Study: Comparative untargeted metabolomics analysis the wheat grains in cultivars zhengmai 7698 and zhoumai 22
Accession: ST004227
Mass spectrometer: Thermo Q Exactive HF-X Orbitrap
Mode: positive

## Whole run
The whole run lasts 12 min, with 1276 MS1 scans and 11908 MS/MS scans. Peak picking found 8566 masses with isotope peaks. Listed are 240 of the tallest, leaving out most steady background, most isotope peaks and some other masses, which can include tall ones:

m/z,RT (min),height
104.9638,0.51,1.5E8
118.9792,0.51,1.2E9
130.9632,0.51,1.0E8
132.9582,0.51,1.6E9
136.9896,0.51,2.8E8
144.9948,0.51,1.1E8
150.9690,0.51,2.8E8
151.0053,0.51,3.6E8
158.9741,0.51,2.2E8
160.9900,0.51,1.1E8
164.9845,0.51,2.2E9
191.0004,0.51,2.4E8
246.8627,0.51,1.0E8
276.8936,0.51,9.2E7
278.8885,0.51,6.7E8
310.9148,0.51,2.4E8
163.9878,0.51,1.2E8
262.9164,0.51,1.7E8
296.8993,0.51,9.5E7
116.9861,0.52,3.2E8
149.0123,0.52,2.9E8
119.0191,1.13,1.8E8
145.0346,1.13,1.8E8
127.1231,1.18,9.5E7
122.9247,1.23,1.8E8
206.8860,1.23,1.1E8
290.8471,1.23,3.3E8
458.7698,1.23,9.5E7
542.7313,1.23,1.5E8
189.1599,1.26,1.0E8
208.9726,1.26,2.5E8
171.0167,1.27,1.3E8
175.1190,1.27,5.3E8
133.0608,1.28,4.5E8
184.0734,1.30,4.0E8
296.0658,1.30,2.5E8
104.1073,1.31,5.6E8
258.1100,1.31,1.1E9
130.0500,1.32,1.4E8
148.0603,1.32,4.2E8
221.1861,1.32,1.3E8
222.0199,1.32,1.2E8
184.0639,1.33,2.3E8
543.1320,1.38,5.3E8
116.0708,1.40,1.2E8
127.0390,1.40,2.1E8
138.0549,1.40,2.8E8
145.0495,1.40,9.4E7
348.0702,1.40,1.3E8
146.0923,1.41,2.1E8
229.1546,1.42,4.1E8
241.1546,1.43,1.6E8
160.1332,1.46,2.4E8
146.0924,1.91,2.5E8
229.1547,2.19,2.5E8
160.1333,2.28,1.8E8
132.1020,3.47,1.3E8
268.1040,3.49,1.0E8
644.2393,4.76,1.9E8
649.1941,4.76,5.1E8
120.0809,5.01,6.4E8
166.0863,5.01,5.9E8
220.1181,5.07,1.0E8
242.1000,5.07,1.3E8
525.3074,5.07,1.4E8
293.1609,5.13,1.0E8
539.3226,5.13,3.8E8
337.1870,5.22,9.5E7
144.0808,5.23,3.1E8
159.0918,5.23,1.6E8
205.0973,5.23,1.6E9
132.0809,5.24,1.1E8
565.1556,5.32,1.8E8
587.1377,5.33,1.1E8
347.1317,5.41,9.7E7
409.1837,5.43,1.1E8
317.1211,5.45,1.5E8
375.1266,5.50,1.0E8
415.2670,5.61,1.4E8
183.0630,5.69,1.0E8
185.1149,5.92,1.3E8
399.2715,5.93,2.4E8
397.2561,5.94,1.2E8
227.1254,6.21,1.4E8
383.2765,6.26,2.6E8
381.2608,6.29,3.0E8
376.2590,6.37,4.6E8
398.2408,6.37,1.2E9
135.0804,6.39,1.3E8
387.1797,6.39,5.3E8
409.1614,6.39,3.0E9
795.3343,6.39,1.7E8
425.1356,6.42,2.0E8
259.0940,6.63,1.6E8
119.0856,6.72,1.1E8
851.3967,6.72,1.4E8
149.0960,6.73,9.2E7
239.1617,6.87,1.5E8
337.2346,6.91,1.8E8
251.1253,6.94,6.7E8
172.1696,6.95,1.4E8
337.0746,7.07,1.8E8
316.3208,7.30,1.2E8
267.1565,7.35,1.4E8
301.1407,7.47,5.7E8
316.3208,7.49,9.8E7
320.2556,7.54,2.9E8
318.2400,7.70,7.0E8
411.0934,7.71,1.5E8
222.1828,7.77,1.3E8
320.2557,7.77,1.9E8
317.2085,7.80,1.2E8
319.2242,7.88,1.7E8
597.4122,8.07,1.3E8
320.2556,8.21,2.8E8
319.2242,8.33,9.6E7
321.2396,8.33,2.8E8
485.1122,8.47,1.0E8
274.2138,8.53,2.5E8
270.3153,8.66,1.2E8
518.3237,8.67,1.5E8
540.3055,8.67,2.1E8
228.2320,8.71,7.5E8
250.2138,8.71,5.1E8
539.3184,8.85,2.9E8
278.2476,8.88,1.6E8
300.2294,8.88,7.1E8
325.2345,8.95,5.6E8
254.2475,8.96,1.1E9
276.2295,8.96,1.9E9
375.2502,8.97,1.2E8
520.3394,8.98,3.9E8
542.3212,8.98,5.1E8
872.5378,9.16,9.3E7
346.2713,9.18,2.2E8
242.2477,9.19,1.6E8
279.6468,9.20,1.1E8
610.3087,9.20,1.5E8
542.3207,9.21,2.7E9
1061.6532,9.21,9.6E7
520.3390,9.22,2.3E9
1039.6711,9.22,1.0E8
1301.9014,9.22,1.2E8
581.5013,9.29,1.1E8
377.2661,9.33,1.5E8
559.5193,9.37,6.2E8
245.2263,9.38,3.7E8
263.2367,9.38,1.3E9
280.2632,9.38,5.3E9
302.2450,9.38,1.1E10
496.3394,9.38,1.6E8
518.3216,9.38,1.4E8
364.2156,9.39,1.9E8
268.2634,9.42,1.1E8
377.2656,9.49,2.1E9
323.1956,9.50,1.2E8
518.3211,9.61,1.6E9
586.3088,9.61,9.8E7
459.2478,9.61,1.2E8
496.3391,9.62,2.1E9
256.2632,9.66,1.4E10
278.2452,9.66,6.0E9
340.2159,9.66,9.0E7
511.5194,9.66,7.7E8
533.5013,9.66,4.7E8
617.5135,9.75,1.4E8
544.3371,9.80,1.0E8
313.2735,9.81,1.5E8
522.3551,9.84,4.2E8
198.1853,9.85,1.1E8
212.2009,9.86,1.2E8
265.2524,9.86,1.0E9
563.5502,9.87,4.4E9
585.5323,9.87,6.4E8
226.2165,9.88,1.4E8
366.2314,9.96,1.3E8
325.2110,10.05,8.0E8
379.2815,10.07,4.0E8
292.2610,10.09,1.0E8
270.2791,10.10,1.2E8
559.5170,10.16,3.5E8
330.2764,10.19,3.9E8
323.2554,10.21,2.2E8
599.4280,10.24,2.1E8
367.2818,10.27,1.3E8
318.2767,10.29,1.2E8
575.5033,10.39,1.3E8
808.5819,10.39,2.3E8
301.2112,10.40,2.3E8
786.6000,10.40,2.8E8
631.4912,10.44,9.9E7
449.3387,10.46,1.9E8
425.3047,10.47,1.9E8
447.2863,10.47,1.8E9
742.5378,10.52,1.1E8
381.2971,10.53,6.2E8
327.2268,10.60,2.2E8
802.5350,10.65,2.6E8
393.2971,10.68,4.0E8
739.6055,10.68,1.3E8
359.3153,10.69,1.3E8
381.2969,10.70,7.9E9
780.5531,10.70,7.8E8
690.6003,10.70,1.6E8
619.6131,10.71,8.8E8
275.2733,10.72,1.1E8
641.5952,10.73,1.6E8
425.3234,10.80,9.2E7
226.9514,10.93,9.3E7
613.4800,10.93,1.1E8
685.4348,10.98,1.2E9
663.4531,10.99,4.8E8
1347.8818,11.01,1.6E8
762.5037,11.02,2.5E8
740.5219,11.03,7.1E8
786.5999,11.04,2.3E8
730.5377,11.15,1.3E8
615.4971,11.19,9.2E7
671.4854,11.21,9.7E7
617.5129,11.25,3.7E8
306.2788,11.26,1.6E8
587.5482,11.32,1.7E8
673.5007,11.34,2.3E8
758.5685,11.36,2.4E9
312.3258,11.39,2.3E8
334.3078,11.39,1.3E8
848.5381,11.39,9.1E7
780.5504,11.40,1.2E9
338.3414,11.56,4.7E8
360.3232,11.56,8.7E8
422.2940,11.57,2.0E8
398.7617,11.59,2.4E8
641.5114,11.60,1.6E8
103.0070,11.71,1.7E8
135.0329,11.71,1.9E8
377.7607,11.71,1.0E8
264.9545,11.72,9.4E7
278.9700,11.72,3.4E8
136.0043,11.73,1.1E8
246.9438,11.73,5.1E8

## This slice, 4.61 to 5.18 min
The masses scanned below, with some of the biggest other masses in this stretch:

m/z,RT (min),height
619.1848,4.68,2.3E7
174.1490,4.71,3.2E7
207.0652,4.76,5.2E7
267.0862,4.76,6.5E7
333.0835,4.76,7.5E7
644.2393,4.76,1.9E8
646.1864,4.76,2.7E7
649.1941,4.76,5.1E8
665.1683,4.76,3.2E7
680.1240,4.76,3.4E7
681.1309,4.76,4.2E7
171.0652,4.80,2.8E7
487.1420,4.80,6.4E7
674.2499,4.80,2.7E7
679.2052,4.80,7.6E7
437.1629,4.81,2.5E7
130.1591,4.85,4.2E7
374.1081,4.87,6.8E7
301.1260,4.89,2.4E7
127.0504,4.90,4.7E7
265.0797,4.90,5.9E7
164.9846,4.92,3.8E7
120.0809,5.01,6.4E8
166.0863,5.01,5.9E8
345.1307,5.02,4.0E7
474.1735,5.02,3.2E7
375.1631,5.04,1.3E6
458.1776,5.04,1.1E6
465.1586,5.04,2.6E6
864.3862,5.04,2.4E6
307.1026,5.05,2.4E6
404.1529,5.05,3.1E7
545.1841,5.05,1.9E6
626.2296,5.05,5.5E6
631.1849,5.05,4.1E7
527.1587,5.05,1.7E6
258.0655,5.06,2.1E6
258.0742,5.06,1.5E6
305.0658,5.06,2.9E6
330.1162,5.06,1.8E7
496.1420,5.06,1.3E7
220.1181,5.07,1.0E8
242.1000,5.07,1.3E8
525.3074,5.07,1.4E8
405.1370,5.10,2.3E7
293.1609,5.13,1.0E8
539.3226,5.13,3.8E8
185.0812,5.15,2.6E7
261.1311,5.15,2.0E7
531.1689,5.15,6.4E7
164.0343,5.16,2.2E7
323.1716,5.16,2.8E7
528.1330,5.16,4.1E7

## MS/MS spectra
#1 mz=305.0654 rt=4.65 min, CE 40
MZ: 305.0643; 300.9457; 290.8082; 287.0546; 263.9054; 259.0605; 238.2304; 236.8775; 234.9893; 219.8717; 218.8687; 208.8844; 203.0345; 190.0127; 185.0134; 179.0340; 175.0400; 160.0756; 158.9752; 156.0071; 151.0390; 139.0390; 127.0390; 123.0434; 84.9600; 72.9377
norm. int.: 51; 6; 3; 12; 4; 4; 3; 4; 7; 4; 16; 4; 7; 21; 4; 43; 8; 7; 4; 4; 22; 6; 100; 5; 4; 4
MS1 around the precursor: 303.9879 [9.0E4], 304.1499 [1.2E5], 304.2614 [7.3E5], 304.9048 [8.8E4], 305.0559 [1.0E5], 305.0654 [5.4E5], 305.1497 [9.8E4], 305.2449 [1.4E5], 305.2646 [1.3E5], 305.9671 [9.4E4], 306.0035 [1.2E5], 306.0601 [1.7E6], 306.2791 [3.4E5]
Ranked ion formulas (unconfirmed): C15H13O7+ 0.94. The first would be C15H12O7 as [M+H]+. Assuming C15H13O7+: assigned product ions: 287.0546 C15H11O6+, 203.0345 C11H7O4+, 179.0340 C9H7O4+, 175.0400 C10H7O3+, 151.0390 C8H7O3+, 139.0390 C7H7O3+, 127.0390 C6H7O3+, 123.0434 C7H7O2+. The spectrum may be mixed.

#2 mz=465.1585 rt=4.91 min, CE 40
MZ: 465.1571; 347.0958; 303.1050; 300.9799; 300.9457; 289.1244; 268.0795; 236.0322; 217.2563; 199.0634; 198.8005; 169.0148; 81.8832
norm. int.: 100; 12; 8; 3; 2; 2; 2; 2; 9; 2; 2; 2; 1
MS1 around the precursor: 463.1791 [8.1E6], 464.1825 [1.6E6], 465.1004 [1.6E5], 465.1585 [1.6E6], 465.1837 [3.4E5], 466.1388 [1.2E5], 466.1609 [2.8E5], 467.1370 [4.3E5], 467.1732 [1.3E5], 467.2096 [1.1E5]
Tentative composition C17H30NaO13+.
Peak formulas, by exact mass: 236.0322 C11H8O6+•; 303.1050 C11H20NaO8+ (loss of C6H10O5); 347.0958 C12H20NaO10+ (loss of C5H10O3); 465.1571 C17H30NaO13+ (precursor)

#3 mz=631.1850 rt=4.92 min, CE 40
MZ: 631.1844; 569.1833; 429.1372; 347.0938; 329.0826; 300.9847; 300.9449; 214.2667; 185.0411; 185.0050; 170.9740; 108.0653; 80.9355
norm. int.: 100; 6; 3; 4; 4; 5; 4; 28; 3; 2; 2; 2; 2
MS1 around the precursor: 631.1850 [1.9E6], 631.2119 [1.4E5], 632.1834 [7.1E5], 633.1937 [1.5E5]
Tentative composition C25H36NaO17+.

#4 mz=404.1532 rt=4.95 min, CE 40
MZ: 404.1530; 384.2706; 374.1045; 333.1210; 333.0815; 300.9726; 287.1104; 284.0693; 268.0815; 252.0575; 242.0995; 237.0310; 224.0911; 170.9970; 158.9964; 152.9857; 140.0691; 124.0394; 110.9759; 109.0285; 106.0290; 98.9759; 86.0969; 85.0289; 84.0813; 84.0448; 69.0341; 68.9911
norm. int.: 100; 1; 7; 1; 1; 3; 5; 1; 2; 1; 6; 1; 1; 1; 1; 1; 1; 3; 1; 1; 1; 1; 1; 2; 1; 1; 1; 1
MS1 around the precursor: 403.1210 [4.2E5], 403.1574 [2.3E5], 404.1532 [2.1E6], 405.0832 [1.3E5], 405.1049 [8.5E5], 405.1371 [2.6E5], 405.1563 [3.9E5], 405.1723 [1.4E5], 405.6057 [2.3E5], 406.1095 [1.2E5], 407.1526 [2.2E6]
C15H27NNaO10+; most likely C15H27NO10 as [M+Na]+. No structure assigned. This scan alone may not settle the call.
Candidates for C15H27NO10 [M+Na]+, with the chance of each: CC(C)(COC1OC(CO)C(O)C(O)C1O)C(O)C(=O)NCCC(=O)O: 15%; other: 85%
Peak formulas, by exact mass: 69.0341 C4H5O+; 84.0448 C4H6NO+; 84.0813 C5H10N+; 85.0289 C4H5O2+; 86.0969 C5H12N+; 106.0290 C6H4NO+; 109.0285 C6H5O2+; 124.0394 C6H6NO2+; 140.0691 C5H11NNaO2+; 242.0995 C9H17NNaO5+ (loss of C6H10O5); 268.0815 C12H14NO6+; 287.1104 C11H20NaO7+ (loss of C4H7NO3); 333.0815 C11H18NaO10+ (loss of C4H9N); 404.1530 C15H27NNaO10+ (precursor)

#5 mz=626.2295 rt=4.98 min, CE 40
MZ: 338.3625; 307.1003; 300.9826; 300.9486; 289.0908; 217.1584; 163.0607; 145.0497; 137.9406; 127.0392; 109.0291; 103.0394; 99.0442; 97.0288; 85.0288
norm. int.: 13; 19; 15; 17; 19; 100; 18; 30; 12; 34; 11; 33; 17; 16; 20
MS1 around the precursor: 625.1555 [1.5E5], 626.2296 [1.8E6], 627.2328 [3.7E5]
Tentative composition C25H40NO17+.
Peak formulas, by exact mass: 85.0288 C4H5O2+; 97.0288 C5H5O2+; 99.0442 C5H7O2+; 103.0394 C4H7O3+; 109.0291 C6H5O2+; 127.0392 C6H7O3+; 145.0497 C6H9O4+; 163.0607 C6H11O5+; 217.1584 C15H21O+; 307.1003 C22H13NO+•

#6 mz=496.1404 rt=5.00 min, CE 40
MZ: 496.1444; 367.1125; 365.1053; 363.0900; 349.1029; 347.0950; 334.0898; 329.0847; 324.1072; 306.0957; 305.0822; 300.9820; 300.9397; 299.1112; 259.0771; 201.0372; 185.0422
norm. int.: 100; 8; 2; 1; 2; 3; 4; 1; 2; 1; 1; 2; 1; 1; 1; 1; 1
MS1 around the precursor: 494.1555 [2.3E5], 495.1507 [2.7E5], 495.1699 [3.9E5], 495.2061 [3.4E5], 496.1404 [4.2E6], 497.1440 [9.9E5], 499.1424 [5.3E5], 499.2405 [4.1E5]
C20H27NNaO12+; most likely C20H27NO12 as [M+Na]+. No structure assigned. Class: Organooxygen compounds.
Peak formulas, by exact mass: 185.0422 C6H10NaO5+; 201.0372 C6H10NaO6+; 259.0771 C18H11O2+; 299.1112 C12H20NaO7+ (loss of C8H7NO5); 305.0822 C19H13O4+; 306.0957 C13H17NNaO6+ (loss of C7H10O6); 329.0847 C12H18NaO9+ (loss of C8H9NO3); 334.0898 C14H17NNaO7+ (loss of C6H10O5); 347.0950 C12H20NaO10+ (loss of C8H7NO2); 349.1029 C13H19NO10+•; 363.0900 C12H20NaO11+ (loss of C8H7NO); 365.1053 C12H22NaO11+ (loss of C8H5NO); 367.1125 C13H21NO11+•; 496.1444 C20H27NNaO12+ (precursor)

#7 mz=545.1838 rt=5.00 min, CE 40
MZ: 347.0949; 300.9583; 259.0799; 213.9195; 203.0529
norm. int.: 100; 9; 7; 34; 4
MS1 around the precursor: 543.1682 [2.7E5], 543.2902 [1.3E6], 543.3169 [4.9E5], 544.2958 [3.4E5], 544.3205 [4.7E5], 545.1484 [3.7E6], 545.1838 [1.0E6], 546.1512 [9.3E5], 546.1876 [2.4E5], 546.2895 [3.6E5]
C22H34NaO14+; most likely C22H34O14 as [M+Na]+. No structure assigned. This scan alone may not settle the call. The spectrum may be mixed.
Peak formulas, by exact mass: 203.0529 C6H12NaO6+; 259.0799 C9H16NaO7+; 347.0949 C12H20NaO10+ (loss of C10H14O4)

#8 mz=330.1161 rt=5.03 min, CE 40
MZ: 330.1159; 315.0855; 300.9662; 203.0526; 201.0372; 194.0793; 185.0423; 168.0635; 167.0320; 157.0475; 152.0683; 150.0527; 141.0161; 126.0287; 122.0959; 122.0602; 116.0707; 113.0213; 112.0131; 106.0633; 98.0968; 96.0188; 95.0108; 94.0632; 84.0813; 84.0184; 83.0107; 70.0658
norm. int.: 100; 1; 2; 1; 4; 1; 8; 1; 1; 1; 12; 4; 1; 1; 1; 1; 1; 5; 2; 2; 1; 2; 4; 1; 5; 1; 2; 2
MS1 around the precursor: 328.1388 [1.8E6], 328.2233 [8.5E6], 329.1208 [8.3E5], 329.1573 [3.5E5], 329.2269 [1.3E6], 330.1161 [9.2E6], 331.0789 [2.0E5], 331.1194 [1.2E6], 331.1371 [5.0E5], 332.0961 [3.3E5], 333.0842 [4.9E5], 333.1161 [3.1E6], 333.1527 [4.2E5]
C12H21NNaO8+; most likely C12H21NO8 as [M+Na]+. No structure assigned.
Peak formulas, by exact mass: 70.0658 C4H8N+; 83.0107 C2H4NaO2+; 84.0813 C5H10N+; 94.0632 C4H9NNa+; 95.0108 C3H4NaO2+; 98.0968 C6H12N+; 106.0633 C5H9NNa+; 113.0213 C3H6NaO3+; 116.0707 C5H10NO2+; 122.0602 C7H8NO+; 122.0959 C8H12N+; 141.0161 C4H6NaO4+ (loss of C8H15NO4); 150.0527 C6H9NNaO2+ (loss of C6H12O6); 152.0683 C6H11NNaO2+ (loss of C6H10O6); 157.0475 C5H10NaO4+ (loss of C7H11NO4); 167.0320 C6H8NaO4+ (loss of C6H13NO4); 168.0635 C6H11NNaO3+ (loss of C6H10O5); 185.0423 C6H10NaO5+ (loss of C6H11NO3); 194.0793 C8H13NNaO3+ (loss of C4H8O5); 201.0372 C6H10NaO6+ (loss of C6H11NO2); 203.0526 C6H12NaO6+ (loss of C6H9NO2); 330.1159 C12H21NNaO8+ (precursor)

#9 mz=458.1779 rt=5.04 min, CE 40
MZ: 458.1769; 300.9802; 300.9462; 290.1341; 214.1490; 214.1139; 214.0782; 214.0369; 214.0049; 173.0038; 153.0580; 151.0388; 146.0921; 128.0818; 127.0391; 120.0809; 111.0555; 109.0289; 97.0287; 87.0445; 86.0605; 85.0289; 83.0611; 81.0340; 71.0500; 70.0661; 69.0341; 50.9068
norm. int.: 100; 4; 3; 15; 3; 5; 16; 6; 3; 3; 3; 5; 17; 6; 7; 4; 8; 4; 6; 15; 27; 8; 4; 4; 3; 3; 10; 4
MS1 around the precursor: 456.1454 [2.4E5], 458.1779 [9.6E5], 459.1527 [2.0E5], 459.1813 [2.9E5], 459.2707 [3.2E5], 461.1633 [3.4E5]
Fragments with one fitting formula: 146.0921 C5H12N3O2+, 128.0818 C5H10N3O+, 120.0809 C8H10N+, 111.0555 C5H7N2O+, 109.0289 C6H5O2+, 97.0287 C5H5O2+, 87.0445 C4H7O2+, 86.0605 C4H8NO+, 85.0289 C4H5O2+, 83.0611 C4H7N2+, 81.0340 C5H5O+, 71.0500 C4H7O+, 69.0341 C4H5O+. Ranked ion formulas (unconfirmed): C20H24N7O6+ 0.32; C20H32N3O5S2+ 0.24.

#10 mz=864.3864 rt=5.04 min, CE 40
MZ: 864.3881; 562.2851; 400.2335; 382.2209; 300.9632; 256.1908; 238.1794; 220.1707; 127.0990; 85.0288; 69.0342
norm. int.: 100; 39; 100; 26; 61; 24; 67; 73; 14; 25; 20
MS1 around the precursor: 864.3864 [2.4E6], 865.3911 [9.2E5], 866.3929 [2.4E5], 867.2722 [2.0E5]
Fragments with one fitting formula: 85.0288 C4H5O2+, 69.0342 C4H5O+.

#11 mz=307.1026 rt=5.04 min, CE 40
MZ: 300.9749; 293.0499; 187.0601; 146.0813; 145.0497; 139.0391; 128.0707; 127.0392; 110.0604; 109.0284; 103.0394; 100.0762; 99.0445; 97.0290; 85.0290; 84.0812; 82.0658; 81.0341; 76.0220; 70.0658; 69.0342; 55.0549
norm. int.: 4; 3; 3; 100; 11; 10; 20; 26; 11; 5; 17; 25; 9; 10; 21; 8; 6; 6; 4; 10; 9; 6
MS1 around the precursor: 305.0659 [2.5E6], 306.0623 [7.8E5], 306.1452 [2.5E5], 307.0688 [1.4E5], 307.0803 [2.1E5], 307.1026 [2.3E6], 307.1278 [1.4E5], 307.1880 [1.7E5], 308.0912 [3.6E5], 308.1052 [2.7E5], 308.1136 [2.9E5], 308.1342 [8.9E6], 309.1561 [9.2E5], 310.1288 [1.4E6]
Neutral losses: C6H10O5 to 145.0497, C6H12O6 to 127.0392. Fragments with one fitting formula: 146.0813 C6H12NO3+, 127.0392 C6H7O3+, 110.0604 C6H8NO+, 103.0394 C4H7O3+, 100.0762 C5H10NO+, 99.0445 C5H7O2+, 97.0290 C5H5O2+, 85.0290 C4H5O2+, 84.0812 C5H10N+, 82.0658 C5H8N+, 81.0341 C5H5O+, 70.0658 C4H8N+, 69.0342 C4H5O+, 55.0549 C4H7+.

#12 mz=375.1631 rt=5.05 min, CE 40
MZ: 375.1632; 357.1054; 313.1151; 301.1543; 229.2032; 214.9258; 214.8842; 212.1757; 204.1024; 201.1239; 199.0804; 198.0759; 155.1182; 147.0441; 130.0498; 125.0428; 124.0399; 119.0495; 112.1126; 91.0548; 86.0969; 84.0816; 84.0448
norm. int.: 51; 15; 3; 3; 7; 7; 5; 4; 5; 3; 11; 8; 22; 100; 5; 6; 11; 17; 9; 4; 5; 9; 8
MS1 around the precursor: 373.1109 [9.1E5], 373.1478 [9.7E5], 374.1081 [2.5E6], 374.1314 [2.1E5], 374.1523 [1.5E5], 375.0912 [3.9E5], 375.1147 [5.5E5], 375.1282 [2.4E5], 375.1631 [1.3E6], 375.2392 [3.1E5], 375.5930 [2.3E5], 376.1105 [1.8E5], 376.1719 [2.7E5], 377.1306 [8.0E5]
Fragments with one fitting formula: 155.1182 C8H15N2O+, 130.0498 C5H8NO3+, 124.0399 C6H6NO2+, 112.1126 C7H14N+, 86.0969 C5H12N+, 84.0816 C5H10N+, 84.0448 C4H6NO+. The spectrum may be mixed.

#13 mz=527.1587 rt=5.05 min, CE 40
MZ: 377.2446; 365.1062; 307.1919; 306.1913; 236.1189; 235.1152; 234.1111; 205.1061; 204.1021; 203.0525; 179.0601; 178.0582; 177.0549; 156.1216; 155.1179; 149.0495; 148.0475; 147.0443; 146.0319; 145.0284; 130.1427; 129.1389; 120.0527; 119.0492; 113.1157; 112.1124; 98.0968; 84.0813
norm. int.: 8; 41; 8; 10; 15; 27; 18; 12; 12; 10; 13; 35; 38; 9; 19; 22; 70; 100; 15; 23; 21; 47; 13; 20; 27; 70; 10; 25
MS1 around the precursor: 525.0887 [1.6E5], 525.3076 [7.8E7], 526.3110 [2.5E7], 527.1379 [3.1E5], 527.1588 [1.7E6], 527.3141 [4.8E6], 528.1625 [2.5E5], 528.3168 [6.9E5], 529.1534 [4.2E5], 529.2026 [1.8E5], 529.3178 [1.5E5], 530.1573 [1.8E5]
Neutral losses: C6H10O5 to 365.1062. Fragments with one fitting formula: 129.1389 C7H17N2+, 112.1124 C7H14N+, 98.0968 C6H12N+, 84.0813 C5H10N+. Commonly read as 84.0813 (lysine or pipecolate immonium), though other structures fit. The spectrum may be mixed.

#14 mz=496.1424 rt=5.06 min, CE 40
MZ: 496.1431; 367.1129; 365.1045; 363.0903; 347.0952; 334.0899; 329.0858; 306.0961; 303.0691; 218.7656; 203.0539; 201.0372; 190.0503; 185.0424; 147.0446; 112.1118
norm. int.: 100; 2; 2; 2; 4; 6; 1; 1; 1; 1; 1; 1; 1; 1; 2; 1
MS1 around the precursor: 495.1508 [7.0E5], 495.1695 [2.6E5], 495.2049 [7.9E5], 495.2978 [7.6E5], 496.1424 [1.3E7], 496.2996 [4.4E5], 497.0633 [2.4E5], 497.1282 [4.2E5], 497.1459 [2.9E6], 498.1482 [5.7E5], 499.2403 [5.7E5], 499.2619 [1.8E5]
C20H27NNaO12+; most likely C20H27NO12 as [M+Na]+. No structure assigned. Class: Organooxygen compounds.
Peak formulas, by exact mass: 112.1118 C7H14N+; 147.0446 C9H7O2+; 185.0424 C6H10NaO5+; 190.0503 C10H8NO3+; 201.0372 C6H10NaO6+; 203.0539 C6H12NaO6+; 303.0691 C10H16NaO9+ (loss of C10H11NO3); 306.0961 C13H17NNaO6+ (loss of C7H10O6); 329.0858 C12H18NaO9+ (loss of C8H9NO3); 334.0899 C14H17NNaO7+ (loss of C6H10O5); 347.0952 C12H20NaO10+ (loss of C8H7NO2); 363.0903 C12H20NaO11+ (loss of C8H7NO); 367.1129 C13H21NO11+•; 496.1431 C20H27NNaO12+ (precursor)

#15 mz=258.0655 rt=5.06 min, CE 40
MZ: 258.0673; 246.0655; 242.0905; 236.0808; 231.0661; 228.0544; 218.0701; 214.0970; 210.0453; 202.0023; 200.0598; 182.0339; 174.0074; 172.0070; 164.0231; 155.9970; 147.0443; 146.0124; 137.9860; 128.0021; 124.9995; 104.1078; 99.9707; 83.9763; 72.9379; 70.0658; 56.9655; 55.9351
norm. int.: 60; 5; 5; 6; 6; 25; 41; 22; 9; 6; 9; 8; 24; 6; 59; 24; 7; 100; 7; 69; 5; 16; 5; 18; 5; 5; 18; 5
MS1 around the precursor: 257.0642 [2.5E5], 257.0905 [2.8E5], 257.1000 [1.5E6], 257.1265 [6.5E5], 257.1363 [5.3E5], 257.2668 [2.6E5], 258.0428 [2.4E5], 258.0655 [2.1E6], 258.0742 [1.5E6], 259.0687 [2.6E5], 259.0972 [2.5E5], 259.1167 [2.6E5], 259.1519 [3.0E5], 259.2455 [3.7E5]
Likely calcium adduct ion: CaC9H16NO5+.

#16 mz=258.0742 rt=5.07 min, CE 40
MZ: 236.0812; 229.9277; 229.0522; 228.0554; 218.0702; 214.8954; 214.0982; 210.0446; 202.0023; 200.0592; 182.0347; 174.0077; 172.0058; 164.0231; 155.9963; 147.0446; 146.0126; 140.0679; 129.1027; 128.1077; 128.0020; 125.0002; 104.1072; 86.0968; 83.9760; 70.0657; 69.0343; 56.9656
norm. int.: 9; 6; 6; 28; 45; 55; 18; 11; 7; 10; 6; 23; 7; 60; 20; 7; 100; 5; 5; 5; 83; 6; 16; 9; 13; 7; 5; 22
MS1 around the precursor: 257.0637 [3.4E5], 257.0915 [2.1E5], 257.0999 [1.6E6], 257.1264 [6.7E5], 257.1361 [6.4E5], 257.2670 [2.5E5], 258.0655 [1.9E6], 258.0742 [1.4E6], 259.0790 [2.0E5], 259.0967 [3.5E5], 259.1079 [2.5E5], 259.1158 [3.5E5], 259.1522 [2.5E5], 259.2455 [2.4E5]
Fragments with one fitting formula: 104.1072 C5H14NO+, 86.0968 C5H12N+, 70.0657 C4H8N+, 69.0343 C4H5O+. Commonly read as 104.1072 (choline), though other structures fit. Ranked ion formulas (unconfirmed): C7H17NO7P+ 0.16. The spectrum may be mixed.

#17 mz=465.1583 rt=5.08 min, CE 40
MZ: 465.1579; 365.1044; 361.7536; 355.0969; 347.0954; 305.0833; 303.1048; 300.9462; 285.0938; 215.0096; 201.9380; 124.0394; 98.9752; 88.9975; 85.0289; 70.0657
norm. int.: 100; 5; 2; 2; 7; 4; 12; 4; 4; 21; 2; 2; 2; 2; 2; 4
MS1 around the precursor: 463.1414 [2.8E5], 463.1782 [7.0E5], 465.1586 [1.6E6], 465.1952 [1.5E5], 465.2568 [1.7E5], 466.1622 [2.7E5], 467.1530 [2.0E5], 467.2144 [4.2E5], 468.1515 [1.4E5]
Fragments with one fitting formula: 85.0289 C4H5O2+, 70.0657 C4H8N+. Commonly read as 70.0657 (proline immonium), though other structures fit. Ranked ion formulas (unconfirmed): C24H25N4O4S+ 0.17.

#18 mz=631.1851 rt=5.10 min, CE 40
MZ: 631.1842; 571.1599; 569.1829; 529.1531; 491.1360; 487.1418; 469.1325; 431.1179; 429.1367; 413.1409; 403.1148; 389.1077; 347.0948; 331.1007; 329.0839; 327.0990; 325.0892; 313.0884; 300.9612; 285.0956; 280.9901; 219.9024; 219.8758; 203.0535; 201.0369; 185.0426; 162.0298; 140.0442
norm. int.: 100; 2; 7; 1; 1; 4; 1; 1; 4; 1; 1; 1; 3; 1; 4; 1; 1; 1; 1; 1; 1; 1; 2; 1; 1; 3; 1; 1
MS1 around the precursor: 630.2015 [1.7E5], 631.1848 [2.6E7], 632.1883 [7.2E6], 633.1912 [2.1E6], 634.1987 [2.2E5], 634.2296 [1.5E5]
Neutral losses: C6H10O5 to 469.1325.

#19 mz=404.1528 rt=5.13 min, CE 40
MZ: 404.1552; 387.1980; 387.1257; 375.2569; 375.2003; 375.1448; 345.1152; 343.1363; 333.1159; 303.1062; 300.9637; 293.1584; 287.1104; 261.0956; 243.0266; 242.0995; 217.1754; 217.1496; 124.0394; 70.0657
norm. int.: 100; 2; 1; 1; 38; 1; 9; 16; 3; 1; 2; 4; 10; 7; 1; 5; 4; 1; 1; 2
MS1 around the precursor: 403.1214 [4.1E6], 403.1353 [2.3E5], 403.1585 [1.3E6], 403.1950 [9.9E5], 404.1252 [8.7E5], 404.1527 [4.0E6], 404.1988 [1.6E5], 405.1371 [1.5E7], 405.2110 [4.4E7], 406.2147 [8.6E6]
Composition C15H27NNaO10+; not identified further.
Peak formulas, by exact mass: 70.0657 C4H8N+; 242.0995 C9H17NNaO5+ (loss of C6H10O5); 261.0956 C9H18NaO7+ (loss of C6H9NO3); 287.1104 C11H20NaO7+ (loss of C4H7NO3); 333.1159 C12H22NaO9+ (loss of C3H5NO); 343.1363 C14H24NaO8+ (loss of CH3NO2); 345.1152 C13H22NaO9+ (loss of C2H5NO); 404.1552 C15H27NNaO10+ (precursor)

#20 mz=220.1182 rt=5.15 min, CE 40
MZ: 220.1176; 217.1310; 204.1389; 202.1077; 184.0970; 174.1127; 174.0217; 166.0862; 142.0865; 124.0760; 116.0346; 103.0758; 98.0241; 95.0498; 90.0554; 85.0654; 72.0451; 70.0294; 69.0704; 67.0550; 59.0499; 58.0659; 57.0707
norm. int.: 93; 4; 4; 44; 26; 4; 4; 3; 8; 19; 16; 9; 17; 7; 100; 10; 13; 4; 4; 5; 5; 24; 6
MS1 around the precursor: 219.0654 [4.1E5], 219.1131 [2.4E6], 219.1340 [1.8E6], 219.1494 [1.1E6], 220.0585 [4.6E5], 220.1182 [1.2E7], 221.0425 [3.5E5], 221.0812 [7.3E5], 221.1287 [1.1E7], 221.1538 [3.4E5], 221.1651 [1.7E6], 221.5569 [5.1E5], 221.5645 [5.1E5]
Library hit: pantothenic acid; C9H17NO5; [M+H]+; CC(C)(CO)C(O)C(=O)NCCC(=O)O. (Organic oxygen compounds > Organooxygen compounds).
Peak formulas, by exact mass: 57.0707 C4H9+ (loss of C5H9NO5); 59.0499 C3H7O+ (loss of C6H11NO4); 67.0550 C5H7+ (loss of C4H11NO5); 69.0704 C5H9+ (loss of C4H9NO5); 70.0294 C3H4NO+ (loss of C6H14O4); 72.0451 C3H6NO+ (loss of C6H12O4); 85.0654 C5H9O+ (loss of C4H9NO4); 90.0554 C3H8NO2+ (loss of C6H10O3); 95.0498 C6H7O+; 98.0241 C4H4NO2+; 103.0758 C5H11O2+ from *C(O)C(C)(C)CO; 116.0346 C4H6NO3+ from *C(=O)NCCC(=O)O; 124.0760 C7H10NO+; 142.0865 C7H12NO2+ (loss of C2H6O3); 166.0862 C9H12NO2+ (loss of 3 H2O); 174.1127 C8H16NO3+ (loss of CH2O2); 184.0970 C9H14NO3+ (loss of 2 H2O); 202.1077 C9H16NO4+ (loss of H2O); 220.1176 C9H18NO5+ (precursor)

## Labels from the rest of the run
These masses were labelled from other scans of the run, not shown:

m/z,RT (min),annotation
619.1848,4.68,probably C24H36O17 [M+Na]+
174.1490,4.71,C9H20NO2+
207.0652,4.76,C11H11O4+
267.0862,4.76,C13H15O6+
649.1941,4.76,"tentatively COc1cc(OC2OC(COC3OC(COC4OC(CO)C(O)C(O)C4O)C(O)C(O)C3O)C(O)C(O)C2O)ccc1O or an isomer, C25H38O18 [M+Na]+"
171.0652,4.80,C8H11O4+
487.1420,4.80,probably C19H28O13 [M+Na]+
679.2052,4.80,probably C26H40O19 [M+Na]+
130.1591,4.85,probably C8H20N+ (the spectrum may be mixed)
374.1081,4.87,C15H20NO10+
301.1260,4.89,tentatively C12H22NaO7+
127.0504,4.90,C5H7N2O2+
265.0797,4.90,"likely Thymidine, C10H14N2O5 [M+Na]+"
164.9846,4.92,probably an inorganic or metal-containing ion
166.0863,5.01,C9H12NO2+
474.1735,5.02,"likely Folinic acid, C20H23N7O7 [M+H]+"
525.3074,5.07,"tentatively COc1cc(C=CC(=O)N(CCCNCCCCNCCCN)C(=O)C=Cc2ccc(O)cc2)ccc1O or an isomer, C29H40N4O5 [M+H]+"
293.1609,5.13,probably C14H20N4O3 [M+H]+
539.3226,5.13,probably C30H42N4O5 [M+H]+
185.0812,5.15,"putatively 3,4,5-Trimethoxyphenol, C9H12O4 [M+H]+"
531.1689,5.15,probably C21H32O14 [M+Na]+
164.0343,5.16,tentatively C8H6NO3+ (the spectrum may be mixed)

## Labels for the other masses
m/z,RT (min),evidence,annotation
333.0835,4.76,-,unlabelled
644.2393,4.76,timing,probably [M+NH4]+ of the molecule that gives 649.1941 (C25H38O18)
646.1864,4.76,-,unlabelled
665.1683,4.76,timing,probably [M+K]+ of the molecule that gives 649.1941 (C25H38O18)
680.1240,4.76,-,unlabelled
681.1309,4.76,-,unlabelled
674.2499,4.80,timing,probably [M+NH4]+ of the molecule that gives 679.2052 (C26H40O19)
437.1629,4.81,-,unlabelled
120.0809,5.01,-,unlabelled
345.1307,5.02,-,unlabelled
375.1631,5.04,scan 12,unlabelled
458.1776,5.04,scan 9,unlabelled
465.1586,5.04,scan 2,tentatively C17H30NaO13+
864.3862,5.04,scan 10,unlabelled
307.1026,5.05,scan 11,unlabelled
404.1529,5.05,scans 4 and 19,probably C15H27NO10 [M+Na]+
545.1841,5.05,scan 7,probably C22H34O14 [M+Na]+ (the spectrum may be mixed)
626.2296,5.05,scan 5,tentatively C25H40NO17+
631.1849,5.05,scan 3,tentatively C25H36NaO17+
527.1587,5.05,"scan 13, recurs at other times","unlabelled (perhaps background, or a peak's tail)"
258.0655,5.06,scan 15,probably a calcium adduct ion
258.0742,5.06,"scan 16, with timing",probably [M+K]+ of the molecule that gives 220.1181 (putatively pantothenic acid)
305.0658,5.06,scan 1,unlabelled
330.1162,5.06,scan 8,probably C12H21NO8 [M+Na]+
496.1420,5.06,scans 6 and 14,probably C20H27NO12 [M+Na]+
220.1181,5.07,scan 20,"putatively pantothenic acid, C9H17NO5 [M+H]+"
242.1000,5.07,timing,probably [M+Na]+ of the molecule that gives 220.1181 (putatively pantothenic acid)
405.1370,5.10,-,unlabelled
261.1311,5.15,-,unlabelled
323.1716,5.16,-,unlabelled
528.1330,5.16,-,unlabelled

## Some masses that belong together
- At 4.76 min, 3 masses probably come from one molecule, tentatively COc1cc(OC2OC(COC3OC(COC4OC(CO)C(O)C(O)C4O)C(O)C(O)C3O)C(O)C(O)C2O)ccc1O or an isomer (C25H38O18): 649.1941 [M+Na]+, 644.2393 [M+NH4]+ and 665.1683 [M+K]+.
- At 4.80 min, 2 masses probably come from one molecule, C26H40O19: 679.2052 [M+Na]+ and 674.2499 [M+NH4]+.
- At 5.07 min, 3 masses probably come from one molecule, putatively pantothenic acid (C9H17NO5): 220.1181 [M+H]+, 242.1000 [M+Na]+ and 258.0742 [M+K]+.